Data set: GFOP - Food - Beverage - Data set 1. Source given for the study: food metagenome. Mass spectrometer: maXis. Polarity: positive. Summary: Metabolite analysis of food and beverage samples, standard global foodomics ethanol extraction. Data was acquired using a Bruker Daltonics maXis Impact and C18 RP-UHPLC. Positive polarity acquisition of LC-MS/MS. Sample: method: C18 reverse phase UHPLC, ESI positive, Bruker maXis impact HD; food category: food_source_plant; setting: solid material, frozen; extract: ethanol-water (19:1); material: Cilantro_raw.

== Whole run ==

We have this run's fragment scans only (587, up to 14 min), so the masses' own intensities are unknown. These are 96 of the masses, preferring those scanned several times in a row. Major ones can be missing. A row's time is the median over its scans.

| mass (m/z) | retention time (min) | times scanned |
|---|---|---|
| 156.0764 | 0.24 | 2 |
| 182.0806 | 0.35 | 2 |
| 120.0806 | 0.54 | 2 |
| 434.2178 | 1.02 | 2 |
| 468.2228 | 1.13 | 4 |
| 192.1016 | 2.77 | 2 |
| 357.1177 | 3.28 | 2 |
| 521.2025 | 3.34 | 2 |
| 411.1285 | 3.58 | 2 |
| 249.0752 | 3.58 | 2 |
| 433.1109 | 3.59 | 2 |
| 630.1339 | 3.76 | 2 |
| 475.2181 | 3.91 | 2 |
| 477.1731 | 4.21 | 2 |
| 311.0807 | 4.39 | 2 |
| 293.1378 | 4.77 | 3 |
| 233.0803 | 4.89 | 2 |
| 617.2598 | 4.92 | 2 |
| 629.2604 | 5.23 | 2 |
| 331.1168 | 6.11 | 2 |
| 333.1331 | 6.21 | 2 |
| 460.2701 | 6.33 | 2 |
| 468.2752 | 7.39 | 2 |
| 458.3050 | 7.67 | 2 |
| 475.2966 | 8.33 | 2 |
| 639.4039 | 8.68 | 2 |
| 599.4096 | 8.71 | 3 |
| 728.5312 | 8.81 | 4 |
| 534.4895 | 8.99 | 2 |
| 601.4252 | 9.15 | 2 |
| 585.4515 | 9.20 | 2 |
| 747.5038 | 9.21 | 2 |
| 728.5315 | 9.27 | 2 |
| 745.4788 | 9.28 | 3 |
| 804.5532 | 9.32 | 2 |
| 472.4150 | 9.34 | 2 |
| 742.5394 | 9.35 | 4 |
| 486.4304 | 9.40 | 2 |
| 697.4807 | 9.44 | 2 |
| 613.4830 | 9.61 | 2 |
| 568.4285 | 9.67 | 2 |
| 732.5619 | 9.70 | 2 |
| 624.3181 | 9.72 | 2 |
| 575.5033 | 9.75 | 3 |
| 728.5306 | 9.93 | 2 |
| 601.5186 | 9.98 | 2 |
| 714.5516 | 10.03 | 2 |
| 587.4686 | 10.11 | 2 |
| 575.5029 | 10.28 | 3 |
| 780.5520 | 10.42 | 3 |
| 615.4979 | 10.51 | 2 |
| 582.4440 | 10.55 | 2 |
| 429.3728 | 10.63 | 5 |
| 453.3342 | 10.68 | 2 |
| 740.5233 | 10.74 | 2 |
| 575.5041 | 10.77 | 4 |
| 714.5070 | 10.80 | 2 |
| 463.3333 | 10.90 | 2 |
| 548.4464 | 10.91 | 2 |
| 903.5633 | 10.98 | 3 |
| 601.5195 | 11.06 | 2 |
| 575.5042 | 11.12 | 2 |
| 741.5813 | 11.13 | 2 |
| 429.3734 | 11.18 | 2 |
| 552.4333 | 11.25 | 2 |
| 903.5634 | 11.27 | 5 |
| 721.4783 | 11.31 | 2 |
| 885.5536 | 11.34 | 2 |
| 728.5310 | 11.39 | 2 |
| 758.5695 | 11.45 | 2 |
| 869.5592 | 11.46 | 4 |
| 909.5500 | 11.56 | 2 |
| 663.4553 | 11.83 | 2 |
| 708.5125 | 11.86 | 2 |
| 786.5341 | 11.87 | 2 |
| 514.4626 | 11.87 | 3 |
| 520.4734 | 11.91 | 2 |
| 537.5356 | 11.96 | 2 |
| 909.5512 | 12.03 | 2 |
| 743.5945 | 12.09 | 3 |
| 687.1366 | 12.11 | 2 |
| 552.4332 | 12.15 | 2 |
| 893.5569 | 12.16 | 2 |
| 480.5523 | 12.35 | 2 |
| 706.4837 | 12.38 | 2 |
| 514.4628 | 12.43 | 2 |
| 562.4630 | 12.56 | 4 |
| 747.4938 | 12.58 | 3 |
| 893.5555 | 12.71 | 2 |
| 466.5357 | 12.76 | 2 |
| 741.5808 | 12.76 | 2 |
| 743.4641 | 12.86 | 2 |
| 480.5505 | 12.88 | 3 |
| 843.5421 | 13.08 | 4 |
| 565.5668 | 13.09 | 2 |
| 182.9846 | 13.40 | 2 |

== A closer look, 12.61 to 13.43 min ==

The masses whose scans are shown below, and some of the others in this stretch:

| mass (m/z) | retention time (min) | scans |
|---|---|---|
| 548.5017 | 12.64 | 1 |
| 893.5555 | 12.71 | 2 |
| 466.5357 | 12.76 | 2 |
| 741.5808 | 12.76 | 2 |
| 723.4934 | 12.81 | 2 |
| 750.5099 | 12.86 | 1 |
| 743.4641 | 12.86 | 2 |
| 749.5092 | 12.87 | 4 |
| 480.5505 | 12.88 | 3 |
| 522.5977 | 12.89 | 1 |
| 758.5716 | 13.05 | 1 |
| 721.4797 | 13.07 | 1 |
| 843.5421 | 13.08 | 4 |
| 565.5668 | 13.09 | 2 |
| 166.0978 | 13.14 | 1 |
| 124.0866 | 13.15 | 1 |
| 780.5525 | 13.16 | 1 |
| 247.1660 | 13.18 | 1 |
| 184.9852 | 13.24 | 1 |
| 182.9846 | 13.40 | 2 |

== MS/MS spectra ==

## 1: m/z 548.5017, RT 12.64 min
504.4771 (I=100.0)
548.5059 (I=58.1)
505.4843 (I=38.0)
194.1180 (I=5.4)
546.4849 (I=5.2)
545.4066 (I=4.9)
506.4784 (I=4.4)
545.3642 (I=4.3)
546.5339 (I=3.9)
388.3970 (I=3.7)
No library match. Ranked ion formulas (unconfirmed): C35H66NO3+ 0.61. The first would be C35H65NO3 as [M+H]+. If C35H66NO3+: fragments: 504.4771 C33H62NO2+, 194.1180 C11H16NO2+.

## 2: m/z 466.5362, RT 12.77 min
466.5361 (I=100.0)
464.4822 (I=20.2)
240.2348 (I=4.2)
Best ion formula, uncertain: C32H68N+. A better scan would help confirm this.

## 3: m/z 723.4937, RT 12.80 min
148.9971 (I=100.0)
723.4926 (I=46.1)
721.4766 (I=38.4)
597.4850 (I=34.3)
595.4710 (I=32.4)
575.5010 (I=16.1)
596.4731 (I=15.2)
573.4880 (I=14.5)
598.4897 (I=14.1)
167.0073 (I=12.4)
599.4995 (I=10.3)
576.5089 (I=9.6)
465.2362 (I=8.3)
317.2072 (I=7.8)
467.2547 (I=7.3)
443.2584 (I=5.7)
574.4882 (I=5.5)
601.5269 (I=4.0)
[M+Na]+ of C39H73O8P; a weak lead is CCCCCC=CCC=CCCCCCCCC(=O)OCC(COP(=O)(O)OCC)OC(=O)CCCCCCCCCCCCCCC or something close to it.
Assigned peaks:
m/z 148.9971 C2H7NaO4P+
m/z 167.0073 C2H9NaO5P+
m/z 317.2072 C18H30NaO3+
m/z 465.2362 C23H39NaO6P+
m/z 467.2547 C23H41NaO6P+
m/z 573.4880 C37H65O4+
m/z 599.4995 C37H68NaO4+
m/z 723.4926 C39H73NaO8P+ (precursor)

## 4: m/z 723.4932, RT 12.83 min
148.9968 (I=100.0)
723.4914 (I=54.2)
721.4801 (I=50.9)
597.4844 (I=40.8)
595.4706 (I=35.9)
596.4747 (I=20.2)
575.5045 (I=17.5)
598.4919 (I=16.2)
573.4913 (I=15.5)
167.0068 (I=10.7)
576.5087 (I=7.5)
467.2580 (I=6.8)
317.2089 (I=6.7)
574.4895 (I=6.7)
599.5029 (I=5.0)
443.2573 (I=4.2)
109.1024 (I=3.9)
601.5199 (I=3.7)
[M+Na]+ of C39H73O8P; a weak lead is CCCCCC=CCC=CCCCCCCCC(=O)OCC(COP(=O)(O)OCC)OC(=O)CCCCCCCCCCCCCCC or something close to it. A better scan would help confirm this.
Assigned peaks:
m/z 148.9968 C2H7NaO4P+
m/z 167.0068 C2H9NaO5P+
m/z 443.2573 C23H40O6P+
m/z 575.5045 C37H67O4+
m/z 598.4919 C37H67NaO4+•
m/z 599.5029 C37H68NaO4+
m/z 723.4914 C39H73NaO8P+ (precursor)

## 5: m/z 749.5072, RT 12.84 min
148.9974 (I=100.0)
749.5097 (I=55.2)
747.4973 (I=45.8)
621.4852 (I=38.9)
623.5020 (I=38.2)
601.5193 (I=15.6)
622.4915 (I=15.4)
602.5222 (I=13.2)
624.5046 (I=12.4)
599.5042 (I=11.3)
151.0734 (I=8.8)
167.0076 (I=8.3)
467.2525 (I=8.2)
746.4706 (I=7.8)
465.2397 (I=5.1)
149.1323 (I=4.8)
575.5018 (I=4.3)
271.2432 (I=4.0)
Likely formula C41H75O8P ([M+Na]+, ion C41H75NaO8P+).
Assigned peaks:
m/z 148.9974 C2H7NaO4P+
m/z 149.1323 C11H17+
m/z 151.0734 C7H12NaO2+
m/z 167.0076 C2H9NaO5P+
m/z 599.5042 C39H67O4+
m/z 601.5193 C39H69O4+
m/z 749.5097 C41H75NaO8P+ (precursor)

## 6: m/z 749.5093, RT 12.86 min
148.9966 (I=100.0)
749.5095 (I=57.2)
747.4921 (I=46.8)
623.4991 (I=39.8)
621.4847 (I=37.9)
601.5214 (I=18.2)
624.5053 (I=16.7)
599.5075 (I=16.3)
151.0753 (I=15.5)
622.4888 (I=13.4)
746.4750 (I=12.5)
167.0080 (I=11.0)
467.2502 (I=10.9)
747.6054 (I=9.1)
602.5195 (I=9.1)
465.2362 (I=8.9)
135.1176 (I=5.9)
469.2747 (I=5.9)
Likely formula C41H75O8P ([M+Na]+, ion C41H75NaO8P+).
Assigned peaks:
m/z 148.9966 C2H7NaO4P+
m/z 151.0753 C9H11O2+
m/z 167.0080 C2H9NaO5P+
m/z 465.2362 C23H39NaO6P+
m/z 467.2502 C23H41NaO6P+
m/z 601.5214 C39H69O4+
m/z 749.5095 C41H75NaO8P+ (precursor)

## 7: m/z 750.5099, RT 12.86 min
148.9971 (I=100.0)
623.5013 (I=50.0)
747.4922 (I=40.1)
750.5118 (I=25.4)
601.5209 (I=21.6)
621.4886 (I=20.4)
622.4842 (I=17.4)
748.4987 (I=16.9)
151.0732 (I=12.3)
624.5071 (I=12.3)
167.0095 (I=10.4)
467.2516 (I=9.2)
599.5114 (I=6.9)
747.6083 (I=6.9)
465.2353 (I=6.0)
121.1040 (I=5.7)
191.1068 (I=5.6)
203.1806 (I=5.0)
[M+Na]+ of C41H75O8P; a weak lead is CCCCCC=CCC=CCC=CCCCCCCC(=O)OC(COC(=O)CCCCCCCCCCCCCCC)COP(=O)(O)OCC or something close to it. What was isolated is the M+1 isotope of that ion.

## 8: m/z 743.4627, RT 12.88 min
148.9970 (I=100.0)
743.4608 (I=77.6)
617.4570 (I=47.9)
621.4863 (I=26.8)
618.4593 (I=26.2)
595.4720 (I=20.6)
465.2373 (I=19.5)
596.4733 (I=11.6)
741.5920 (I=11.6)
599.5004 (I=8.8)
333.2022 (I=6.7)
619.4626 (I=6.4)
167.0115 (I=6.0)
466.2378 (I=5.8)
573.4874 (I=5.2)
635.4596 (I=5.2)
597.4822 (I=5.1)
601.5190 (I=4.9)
[M+Na]+ of C41H69O8P; a weak lead is CCC=CCC=CCC=CCCCCCCCC(=O)OCC(COP(=O)(O)OCC)OC(=O)CCCCCCCC=CCC=CCC=CCC or something close to it.
Assigned peaks:
m/z 148.9970 C2H7NaO4P+
m/z 333.2022 C18H30NaO4+
m/z 597.4822 C37H66NaO4+
m/z 601.5190 C39H69O4+
m/z 621.4863 C39H66NaO4+
m/z 635.4596 C39H64NaO5+
m/z 743.4608 C41H69NaO8P+ (precursor)

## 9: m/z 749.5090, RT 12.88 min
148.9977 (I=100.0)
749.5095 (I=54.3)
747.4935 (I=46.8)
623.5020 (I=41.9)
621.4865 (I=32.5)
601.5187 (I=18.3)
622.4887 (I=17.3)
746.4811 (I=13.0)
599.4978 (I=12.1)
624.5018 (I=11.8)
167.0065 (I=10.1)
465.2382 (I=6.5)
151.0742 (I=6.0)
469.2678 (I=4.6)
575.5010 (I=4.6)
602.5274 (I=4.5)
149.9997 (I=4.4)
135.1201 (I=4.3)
Likely formula C41H75O8P ([M+Na]+, ion C41H75NaO8P+).
Assigned peaks:
m/z 148.9977 C2H7NaO4P+
m/z 151.0742 C9H11O2+
m/z 465.2382 C23H39NaO6P+
m/z 599.4978 C37H68NaO4+
m/z 749.5095 C41H75NaO8P+ (precursor)

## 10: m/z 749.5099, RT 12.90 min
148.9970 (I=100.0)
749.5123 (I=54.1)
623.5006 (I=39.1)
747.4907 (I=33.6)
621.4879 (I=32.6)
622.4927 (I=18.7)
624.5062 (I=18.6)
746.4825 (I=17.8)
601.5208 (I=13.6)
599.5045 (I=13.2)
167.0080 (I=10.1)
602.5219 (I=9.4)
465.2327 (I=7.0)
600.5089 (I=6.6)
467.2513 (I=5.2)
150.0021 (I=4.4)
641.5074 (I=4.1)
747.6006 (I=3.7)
Likely formula C41H75O8P ([M+Na]+, ion C41H75NaO8P+). Class: Glycerophospholipids.
Assigned peaks:
m/z 148.9970 C2H7NaO4P+
m/z 167.0080 C2H9NaO5P+
m/z 467.2513 C23H41NaO6P+
m/z 599.5045 C39H67O4+
m/z 601.5208 C39H69O4+
m/z 641.5074 C39H70NaO5+
m/z 749.5123 C41H75NaO8P+ (precursor)

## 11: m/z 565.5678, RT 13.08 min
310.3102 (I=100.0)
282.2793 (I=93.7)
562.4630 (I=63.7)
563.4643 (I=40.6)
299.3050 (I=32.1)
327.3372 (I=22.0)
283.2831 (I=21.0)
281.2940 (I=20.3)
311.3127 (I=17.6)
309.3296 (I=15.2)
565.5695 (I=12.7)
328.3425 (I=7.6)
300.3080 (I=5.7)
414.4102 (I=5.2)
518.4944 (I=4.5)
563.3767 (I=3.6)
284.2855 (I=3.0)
[M+H]+ of C36H72N2O2; a weak lead is N-[2-(hexadecanoylamino)ethyl]octadecanamide, CCCCCCCCCCCCCCCCCC(=O)NCCNC(=O)CCCCCCCCCCCCCCC or something close to it. A better scan would help confirm this.
Assigned peaks:
m/z 281.2940 C18H37N2+
m/z 282.2793 C18H36NO+
m/z 299.3050 C18H39N2O+
m/z 310.3102 C20H40NO+
m/z 327.3372 C20H43N2O+
m/z 565.5695 C36H73N2O2+ (precursor)

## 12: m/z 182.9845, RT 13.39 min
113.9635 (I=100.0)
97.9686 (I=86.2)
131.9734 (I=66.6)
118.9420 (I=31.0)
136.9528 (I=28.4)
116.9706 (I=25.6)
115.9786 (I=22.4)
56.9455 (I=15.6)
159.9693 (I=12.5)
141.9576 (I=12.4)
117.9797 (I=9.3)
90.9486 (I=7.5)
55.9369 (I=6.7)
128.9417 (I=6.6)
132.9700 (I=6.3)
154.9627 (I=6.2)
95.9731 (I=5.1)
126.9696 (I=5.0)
Reads as inorganic or metal-containing ion.

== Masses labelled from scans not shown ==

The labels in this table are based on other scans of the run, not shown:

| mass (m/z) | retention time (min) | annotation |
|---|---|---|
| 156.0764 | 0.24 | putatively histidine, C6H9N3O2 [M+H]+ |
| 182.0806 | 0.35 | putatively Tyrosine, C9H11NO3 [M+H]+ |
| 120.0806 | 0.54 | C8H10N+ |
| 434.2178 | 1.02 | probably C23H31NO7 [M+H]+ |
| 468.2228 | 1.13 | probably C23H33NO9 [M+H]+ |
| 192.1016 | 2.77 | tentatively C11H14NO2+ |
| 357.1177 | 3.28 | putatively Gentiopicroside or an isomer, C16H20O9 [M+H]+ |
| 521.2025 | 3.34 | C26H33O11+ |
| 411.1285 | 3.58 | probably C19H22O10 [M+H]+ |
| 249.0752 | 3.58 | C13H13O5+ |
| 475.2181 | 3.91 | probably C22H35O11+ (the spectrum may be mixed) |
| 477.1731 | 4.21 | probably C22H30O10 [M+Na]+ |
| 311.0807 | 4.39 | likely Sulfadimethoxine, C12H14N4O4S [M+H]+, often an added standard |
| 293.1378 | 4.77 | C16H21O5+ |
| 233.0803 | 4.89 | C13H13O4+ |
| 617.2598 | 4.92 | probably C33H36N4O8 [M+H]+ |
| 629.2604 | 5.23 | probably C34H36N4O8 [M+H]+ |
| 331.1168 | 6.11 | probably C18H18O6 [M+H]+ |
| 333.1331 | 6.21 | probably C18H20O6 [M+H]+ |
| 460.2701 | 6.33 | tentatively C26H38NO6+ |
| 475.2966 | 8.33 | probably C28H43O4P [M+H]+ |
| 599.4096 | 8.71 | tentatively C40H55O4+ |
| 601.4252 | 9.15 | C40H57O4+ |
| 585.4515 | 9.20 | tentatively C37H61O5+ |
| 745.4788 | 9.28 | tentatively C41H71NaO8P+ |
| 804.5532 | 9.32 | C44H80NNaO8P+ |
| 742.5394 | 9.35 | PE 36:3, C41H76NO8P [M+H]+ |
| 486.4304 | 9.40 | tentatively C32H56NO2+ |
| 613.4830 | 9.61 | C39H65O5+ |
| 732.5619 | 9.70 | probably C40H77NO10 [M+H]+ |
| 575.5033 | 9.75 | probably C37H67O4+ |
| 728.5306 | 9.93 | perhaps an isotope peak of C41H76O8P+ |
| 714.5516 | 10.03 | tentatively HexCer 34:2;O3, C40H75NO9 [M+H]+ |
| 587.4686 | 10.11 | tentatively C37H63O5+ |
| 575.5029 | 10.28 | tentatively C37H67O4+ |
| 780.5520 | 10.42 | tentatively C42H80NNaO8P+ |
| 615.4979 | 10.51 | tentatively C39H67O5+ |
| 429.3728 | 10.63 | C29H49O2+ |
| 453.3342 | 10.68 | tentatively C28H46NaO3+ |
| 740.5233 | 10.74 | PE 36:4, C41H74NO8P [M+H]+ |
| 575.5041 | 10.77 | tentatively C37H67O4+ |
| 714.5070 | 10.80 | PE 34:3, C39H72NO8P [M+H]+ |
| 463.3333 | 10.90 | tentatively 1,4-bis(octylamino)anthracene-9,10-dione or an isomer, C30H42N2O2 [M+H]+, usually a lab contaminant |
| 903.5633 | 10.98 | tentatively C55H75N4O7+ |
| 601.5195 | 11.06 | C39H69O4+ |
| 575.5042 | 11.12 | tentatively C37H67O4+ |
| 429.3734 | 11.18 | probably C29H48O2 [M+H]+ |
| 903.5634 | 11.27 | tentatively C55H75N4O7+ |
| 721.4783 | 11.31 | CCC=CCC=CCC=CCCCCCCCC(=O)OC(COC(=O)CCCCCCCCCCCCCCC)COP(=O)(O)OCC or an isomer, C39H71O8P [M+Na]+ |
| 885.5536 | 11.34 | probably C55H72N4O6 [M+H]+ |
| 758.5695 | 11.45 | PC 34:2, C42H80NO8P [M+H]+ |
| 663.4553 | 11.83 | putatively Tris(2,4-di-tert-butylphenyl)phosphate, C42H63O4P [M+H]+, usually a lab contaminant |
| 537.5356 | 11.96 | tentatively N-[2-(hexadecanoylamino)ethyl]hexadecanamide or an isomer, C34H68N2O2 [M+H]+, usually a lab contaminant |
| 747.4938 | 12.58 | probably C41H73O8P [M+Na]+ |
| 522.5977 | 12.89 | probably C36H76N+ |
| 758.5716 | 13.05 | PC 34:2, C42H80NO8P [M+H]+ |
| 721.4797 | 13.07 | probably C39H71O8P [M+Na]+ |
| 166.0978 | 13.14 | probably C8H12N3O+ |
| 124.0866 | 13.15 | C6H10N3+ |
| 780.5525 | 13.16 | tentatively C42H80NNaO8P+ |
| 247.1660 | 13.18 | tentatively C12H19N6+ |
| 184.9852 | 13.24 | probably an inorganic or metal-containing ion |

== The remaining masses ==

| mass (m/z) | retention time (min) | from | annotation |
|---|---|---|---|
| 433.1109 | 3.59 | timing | probably [M+Na]+ of the molecule that gives 411.1285 (C19H22O10) |
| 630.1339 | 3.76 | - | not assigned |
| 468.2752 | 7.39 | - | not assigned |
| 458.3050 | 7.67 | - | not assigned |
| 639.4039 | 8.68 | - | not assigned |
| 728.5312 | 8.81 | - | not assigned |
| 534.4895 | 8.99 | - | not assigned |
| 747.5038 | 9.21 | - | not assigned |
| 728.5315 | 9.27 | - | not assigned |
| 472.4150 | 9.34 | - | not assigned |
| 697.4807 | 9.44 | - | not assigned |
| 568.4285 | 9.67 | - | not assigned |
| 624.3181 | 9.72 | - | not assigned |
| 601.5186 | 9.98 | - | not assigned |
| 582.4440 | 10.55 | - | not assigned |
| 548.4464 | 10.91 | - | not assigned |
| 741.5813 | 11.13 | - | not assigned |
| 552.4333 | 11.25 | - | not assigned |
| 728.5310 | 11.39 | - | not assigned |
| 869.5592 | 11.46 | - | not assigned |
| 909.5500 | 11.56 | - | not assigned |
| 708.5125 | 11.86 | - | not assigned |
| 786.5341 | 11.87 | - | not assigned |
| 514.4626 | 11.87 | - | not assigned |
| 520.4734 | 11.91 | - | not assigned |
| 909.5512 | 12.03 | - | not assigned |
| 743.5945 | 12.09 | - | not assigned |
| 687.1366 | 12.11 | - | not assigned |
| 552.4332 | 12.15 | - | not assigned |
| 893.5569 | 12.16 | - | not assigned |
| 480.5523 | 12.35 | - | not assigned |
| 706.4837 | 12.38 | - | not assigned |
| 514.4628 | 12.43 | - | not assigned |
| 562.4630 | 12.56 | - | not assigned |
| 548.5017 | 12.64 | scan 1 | not assigned |
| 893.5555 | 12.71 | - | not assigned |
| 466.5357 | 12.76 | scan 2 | tentatively C32H68N+ |
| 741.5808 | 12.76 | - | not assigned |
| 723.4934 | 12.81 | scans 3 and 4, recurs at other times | tentatively CCCCCC=CCC=CCCCCCCCC(=O)OCC(COP(=O)(O)OCC)OC(=O)CCCCCCCCCCCCCCC or an isomer, C39H73O8P [M+Na]+ (perhaps background, or a peak's tail) |
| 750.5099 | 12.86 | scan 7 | perhaps an isotope peak of C41H75NaO8P+ |
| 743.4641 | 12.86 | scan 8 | tentatively CCC=CCC=CCC=CCCCCCCCC(=O)OCC(COP(=O)(O)OCC)OC(=O)CCCCCCCC=CCC=CCC=CCC or an isomer, C41H69O8P [M+Na]+ |
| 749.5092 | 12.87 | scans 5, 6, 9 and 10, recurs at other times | probably C41H75O8P [M+Na]+ (perhaps background, or a peak's tail) |
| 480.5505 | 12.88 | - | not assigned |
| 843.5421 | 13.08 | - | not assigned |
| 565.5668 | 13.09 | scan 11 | tentatively N-[2-(hexadecanoylamino)ethyl]octadecanamide or an isomer, C36H72N2O2 [M+H]+, usually a lab contaminant |
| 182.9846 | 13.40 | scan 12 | probably an inorganic or metal-containing ion |

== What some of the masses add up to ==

- At 3.58 min, 2 masses probably come from one molecule, C19H22O10: 411.1285 [M+H]+ and 433.1109 [M+Na]+.